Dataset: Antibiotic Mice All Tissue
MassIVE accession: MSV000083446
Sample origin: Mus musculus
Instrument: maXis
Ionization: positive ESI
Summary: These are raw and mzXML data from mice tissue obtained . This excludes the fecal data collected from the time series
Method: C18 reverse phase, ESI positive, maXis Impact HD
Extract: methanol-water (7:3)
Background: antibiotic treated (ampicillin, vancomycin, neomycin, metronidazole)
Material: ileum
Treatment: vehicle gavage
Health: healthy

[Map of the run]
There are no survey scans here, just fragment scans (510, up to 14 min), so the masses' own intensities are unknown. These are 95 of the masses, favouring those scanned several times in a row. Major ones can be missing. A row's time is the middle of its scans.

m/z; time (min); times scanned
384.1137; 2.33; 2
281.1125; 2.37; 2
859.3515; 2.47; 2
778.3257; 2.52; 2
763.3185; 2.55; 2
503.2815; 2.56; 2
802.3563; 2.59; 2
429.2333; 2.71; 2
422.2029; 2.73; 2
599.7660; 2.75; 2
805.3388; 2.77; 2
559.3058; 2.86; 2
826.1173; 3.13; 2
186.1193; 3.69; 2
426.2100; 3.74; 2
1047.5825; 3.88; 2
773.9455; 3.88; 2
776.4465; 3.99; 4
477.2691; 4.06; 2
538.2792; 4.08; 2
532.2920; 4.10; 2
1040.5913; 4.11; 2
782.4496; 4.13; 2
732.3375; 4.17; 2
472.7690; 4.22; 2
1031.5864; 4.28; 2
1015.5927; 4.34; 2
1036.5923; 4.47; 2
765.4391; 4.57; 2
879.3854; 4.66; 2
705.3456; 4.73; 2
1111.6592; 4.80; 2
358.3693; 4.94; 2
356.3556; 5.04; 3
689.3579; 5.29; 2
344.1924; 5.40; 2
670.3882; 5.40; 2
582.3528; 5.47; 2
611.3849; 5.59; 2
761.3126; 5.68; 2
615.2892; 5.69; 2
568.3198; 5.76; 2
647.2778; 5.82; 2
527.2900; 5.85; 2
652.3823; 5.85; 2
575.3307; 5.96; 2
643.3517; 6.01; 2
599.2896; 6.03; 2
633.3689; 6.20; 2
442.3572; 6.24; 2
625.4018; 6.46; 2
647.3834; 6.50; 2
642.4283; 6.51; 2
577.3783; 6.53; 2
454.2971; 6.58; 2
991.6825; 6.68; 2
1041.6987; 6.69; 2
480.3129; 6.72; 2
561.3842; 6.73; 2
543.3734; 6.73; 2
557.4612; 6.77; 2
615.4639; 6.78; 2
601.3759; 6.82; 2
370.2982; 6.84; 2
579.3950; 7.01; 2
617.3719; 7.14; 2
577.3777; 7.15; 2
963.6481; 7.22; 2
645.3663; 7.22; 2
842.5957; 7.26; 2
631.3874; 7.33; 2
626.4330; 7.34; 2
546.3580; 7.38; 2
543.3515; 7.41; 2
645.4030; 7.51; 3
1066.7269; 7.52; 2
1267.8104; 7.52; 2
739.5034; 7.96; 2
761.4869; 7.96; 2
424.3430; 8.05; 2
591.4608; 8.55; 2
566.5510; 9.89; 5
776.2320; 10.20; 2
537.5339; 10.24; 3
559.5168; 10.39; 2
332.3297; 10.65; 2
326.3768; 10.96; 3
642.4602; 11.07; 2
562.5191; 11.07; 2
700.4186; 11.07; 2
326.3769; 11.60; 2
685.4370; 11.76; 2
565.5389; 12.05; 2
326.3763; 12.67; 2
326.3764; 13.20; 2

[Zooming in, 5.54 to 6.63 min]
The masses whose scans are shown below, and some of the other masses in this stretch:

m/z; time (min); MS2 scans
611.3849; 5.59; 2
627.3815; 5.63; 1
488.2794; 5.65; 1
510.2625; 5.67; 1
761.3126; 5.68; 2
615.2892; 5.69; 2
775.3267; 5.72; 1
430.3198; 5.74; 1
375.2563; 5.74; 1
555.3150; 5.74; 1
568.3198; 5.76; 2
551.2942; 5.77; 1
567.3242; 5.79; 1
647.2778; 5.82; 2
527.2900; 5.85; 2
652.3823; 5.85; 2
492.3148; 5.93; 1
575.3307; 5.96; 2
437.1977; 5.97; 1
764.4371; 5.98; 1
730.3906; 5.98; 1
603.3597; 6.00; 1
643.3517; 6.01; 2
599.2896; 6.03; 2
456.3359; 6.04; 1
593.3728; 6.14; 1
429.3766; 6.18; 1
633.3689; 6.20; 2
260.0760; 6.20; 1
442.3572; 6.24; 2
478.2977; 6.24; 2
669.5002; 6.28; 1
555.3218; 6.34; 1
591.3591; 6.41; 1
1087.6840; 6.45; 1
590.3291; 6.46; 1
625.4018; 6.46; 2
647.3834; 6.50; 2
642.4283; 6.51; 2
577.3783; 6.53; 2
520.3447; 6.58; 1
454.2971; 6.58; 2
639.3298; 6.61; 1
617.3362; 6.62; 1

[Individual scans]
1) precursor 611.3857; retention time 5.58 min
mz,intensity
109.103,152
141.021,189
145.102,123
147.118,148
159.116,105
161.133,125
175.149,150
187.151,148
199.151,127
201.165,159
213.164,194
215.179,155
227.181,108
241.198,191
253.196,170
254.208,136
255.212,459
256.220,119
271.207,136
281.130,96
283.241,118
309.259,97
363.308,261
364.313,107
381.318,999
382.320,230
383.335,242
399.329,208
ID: Small ions: 145.102 C11H13+. No formula scored well. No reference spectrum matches.

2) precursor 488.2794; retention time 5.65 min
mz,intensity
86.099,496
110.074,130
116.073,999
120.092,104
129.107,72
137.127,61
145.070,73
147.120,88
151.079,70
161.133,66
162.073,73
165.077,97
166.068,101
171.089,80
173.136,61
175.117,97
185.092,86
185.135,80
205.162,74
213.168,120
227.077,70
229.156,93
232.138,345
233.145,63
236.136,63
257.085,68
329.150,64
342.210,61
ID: Best ion formula, uncertain: C26H38N3O6+. A better scan would help confirm this. Some main peaks are unassigned, so the spectrum may be mixed.

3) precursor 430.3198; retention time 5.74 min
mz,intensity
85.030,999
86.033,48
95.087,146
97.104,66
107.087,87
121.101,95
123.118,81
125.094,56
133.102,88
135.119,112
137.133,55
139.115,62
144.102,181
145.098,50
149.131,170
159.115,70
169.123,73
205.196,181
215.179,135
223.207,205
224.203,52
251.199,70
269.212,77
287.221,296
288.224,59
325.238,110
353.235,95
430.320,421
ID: Best ion formula, uncertain: C23H44NO6+. A better scan would help confirm this.
Annotated peaks:
- 85.030: C4H5O2+
- 95.087: C7H11+
- 107.087: C8H11+
- 121.101: C9H13+
- 123.118: C9H15+
- 133.102: C10H13+
- 137.133: C10H17+
- 144.102: C7H14NO2+
- 149.131: C11H17+
- 169.123: C10H17O2+
- 205.196: C15H25+
- 215.179: C16H23+
- 223.207: C15H27O+
- 224.203: C14H26NO+
- 251.199: C16H27O2+
- 269.212: C16H29O3+
- 287.221: C16H31O4+
- 325.238: C19H33O4+
- 353.235: C20H33O5+
- 430.320: C23H44NO6+ precursor

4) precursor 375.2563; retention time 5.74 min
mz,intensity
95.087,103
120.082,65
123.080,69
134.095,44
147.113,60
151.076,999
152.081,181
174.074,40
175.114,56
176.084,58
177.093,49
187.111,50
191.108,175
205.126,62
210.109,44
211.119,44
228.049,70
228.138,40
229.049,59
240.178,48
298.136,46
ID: Best ion formula, uncertain: C23H35O4+. A better scan would help confirm this.
Annotated peaks:
- 123.080: C8H11O+
- 151.076: C9H11O2+
- 187.111: C13H15O+
- 191.108: C12H15O2+

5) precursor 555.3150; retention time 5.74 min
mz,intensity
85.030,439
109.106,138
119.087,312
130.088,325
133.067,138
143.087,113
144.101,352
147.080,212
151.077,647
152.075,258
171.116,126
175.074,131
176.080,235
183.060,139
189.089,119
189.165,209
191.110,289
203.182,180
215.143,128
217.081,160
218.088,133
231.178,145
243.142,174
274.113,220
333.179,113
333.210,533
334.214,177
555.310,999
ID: Small ions: 130.088 C6H12NO2+, 85.030 C4H5O2+. No formula scored well. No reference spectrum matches.

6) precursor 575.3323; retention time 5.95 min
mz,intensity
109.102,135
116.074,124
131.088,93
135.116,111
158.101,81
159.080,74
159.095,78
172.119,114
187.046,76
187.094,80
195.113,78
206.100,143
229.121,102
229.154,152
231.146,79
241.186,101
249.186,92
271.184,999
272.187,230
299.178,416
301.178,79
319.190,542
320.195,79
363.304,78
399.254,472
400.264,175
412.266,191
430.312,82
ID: Small ions: 109.102 C8H13+. No formula scored well. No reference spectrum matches.

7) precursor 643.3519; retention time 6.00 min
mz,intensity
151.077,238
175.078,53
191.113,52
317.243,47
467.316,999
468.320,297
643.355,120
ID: Ion C34H52NaO10+, likely [M+Na]+ of C34H52O10; structure open.
Annotated peaks:
- 151.077: C9H11O2+
- 317.243: C19H34NaO2+

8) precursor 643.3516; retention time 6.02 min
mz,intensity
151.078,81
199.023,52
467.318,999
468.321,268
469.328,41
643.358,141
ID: Ion C34H52NaO10+, likely [M+Na]+ of C34H52O10; structure open.

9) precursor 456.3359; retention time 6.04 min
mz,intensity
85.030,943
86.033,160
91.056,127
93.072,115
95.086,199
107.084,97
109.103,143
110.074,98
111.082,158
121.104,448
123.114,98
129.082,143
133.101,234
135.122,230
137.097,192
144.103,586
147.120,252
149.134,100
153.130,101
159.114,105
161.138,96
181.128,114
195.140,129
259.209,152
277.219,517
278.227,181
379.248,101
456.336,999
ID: A weak lead: CAR 18:2;O2, C25H45NO6, [M+H]+.
Annotated peaks:
- 85.030: C4H5O2+
- 95.086: C7H11+
- 111.082: C7H11O+
- 133.101: C10H13+
- 137.097: C9H13O+
- 144.103: C7H14NO2+
- 149.134: C11H17+
- 195.140: C12H19O2+
- 277.219: C18H29O2+
- 379.248: C22H35O5+
- 456.336: C25H46NO6+ precursor

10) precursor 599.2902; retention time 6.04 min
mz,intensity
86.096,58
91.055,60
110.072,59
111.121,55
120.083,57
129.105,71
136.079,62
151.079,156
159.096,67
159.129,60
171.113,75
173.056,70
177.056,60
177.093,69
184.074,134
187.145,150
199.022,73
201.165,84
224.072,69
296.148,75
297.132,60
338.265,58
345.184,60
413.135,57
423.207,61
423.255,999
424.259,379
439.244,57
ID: Neutral losses: C6H8O6 to 423.255. Small ions: 91.055 C7H7+, 86.096 C5H12N+. No formula scored well. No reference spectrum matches.

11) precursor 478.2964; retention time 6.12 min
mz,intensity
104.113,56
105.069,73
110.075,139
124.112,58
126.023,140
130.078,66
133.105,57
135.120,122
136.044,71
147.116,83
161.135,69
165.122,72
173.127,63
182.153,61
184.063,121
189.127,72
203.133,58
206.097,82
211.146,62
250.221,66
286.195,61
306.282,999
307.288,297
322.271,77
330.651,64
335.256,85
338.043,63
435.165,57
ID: Tentatively GP-NAE 18:2, CCCCCC=CCC=CCCCCCCCC(=O)NCCOP(=O)(O)OCC(O)CO or a related isomer (C23H44NO7P, [M+H]+). A better scan would help confirm this.
Annotated peaks:
- 105.069: C8H9+
- 124.112: C8H14N+
- 147.116: C11H15+
- 182.153: C11H20NO+
- 189.127: C13H17O+
- 206.097: C15H12N+
- 211.146: C9H24O3P+
- 306.282: C20H36NO+
- 322.271: C20H36NO2+
- 335.256: C21H35O3+

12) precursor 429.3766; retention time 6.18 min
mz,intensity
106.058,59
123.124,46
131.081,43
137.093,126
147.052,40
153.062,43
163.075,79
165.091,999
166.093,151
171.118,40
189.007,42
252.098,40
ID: Ion C29H49O2+, likely [M+H]+ of C29H48O2; structure open. A better scan would help confirm this.
Annotated peaks:
- 163.075: C10H11O2+
- 165.091: C10H13O2+
- 171.118: C13H15+
Structure candidates for C29H48O2 [M+H]+, most likely first:
- Cc1c(C)c2c(c(C)c1O)CCC(C)(C=CCC(C)CCCC(C)CCCC(C)C)O2, p=0.15
- Cc1c(C)c2c(c(C)c1O)CCC(C)(CCCC(C)CCCC(C)CCC1CC1C)O2, p=0.04
- C=C(C)C(CCC(C)CCCC(C)C)CCC1(C)CCc2c(C)c(O)c(C)c(C)c2O1, p=0.04
- CCCCCCCCCCCCCC=CCC1(C)CCc2c(C)c(O)c(C)c(C)c2O1, p=0.03
- something else, p=0.74

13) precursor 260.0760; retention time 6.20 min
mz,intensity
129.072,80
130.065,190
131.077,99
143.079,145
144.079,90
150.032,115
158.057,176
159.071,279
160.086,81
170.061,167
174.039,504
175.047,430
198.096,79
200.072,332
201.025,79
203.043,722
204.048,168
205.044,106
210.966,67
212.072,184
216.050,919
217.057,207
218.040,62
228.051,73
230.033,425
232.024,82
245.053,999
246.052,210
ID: Neutral losses: CH4S to 212.072. Candidate ion formulas, none certain: C11H18NO2S2+ 0.22. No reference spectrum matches.

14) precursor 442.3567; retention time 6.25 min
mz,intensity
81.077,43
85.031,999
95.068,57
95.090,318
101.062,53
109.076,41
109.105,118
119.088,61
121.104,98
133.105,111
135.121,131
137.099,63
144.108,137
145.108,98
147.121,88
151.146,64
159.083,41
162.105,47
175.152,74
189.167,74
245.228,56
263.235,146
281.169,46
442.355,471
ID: Best ion formula, uncertain: C25H48NO5+. A better scan would help confirm this. Some main peaks are unassigned, so the spectrum may be mixed.

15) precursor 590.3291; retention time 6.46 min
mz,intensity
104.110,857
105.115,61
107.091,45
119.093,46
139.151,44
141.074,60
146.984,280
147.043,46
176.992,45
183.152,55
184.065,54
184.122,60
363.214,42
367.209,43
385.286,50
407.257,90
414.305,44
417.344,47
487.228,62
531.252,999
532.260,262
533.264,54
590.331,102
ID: A weak lead: LPI 16:0, C25H49O12P, [M+NH4]+. This ion alone may not settle the call.
Annotated peaks:
- 146.984: C4H4O4P+
- 147.043: C9H7O2+
- 385.286: C22H42O3P+
- 407.257: C20H40O6P+
- 487.228: C20H40O11P+
- 531.252: C22H44O12P+ (loss of C3H9N)
- 590.331: C25H53NO12P+ precursor

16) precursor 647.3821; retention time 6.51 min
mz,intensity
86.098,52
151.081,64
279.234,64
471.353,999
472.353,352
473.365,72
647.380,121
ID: Best ion formula, uncertain: C34H56NaO10+. A better scan would help confirm this.

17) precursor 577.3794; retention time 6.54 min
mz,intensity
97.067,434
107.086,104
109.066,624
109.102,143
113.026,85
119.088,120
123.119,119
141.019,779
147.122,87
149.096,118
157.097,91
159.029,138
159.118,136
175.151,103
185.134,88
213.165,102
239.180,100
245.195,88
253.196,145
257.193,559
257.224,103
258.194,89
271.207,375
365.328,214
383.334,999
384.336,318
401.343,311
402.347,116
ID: Ion C33H53O8+, likely [M+H]+ of C33H52O8; structure open.
Annotated peaks:
- 107.086: C8H11+
- 109.066: C7H9O+
- 109.102: C8H13+
- 141.019: C6H5O4+
- 149.096: C10H13O+
- 159.029: C6H7O5+
- 159.118: C12H15+
- 213.165: C16H21+
- 239.180: C18H23+
- 253.196: C19H25+
- 257.224: C19H29+
- 271.207: C19H27O+
- 383.334: C27H43O+
- 401.343: C27H45O2+
Structure candidates for C33H52O8 [M+H]+, most likely first:
- CC(C)CCCC(C)C1C(OC2OC(C(=O)O)C(O)C(O)C2O)CC2C3CCC4=CC(=O)CCC4(C)C3CCC21C (in silico), p=0.05
- CC(CCCC(C)C1CCC2C3CCC4=CC(=O)CCC4(C)C3CCC12C)COC1OC(C(=O)O)C(O)C(O)C1O (in silico), p=0.03
- CC(C)CCC(OC1OC(C(=O)O)C(O)C(O)C1O)C(C)C1CCC2C3CCC4=CC(=O)CCC4(C)C3CCC12C (in silico), p=0.03
- something else, p=0.89

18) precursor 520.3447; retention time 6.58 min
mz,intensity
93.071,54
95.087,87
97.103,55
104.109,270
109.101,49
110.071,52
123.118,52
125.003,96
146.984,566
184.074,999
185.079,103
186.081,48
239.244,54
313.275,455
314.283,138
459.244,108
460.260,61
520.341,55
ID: Small ions: 123.118 C9H15+, 97.103 C7H13+, 93.071 C7H9+. No formula scored well. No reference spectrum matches.

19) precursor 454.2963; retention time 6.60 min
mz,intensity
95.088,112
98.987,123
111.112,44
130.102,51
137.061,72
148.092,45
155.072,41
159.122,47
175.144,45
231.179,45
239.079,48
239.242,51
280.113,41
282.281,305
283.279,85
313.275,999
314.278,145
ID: Likely the lipid LPE 16:0 (C21H44NO7P, [M+H]+).
Annotated peaks:
- 137.061: C8H9O2+
- 155.072: C8H11O3+
- 282.281: C18H36NO+
- 313.275: C19H37O3+

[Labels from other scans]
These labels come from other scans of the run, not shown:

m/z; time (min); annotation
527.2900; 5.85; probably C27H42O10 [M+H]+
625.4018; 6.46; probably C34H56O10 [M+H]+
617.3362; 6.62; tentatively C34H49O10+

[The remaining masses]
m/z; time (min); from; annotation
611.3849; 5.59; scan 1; unassigned
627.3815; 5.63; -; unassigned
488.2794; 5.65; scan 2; tentatively C26H38N3O6+ (the spectrum may be mixed)
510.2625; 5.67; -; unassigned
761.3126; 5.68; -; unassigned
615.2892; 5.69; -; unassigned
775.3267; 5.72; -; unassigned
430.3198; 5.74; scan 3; tentatively C23H44NO6+
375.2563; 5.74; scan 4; tentatively C23H35O4+
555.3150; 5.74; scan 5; unassigned
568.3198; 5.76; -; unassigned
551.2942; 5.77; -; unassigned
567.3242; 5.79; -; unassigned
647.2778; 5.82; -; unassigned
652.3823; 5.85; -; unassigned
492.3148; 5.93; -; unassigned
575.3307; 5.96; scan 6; unassigned
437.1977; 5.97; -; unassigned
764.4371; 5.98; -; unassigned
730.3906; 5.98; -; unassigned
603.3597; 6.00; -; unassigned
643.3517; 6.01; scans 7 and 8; probably C34H52O10 [M+Na]+
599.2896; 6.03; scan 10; unassigned
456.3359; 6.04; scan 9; tentatively CAR 18:2;O2, C25H45NO6 [M+H]+
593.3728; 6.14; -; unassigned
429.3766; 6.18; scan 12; probably C29H48O2 [M+H]+
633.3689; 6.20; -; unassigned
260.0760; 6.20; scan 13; unassigned
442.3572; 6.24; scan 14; tentatively C25H48NO5+ (the spectrum may be mixed)
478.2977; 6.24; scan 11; tentatively GP-NAE 18:2 or an isomer, C23H44NO7P [M+H]+
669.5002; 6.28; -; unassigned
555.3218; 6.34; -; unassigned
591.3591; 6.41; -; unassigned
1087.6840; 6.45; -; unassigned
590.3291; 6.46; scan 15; tentatively LPI 16:0, C25H49O12P [M+NH4]+
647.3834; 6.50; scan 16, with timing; probably [M+Na]+ of the molecule that gives 625.4018 (C34H56O10)
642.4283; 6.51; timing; probably [M+NH4]+ of the molecule that gives 625.4018 (C34H56O10)
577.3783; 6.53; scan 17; probably C33H52O8 [M+H]+
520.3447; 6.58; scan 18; unassigned
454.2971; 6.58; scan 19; likely LPE 16:0, C21H44NO7P [M+H]+
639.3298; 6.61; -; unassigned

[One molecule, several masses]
- At 6.46 min, 3 masses probably come from one molecule, C34H56O10: 625.4018 [M+H]+, 647.3834 [M+Na]+ and 642.4283 [M+NH4]+.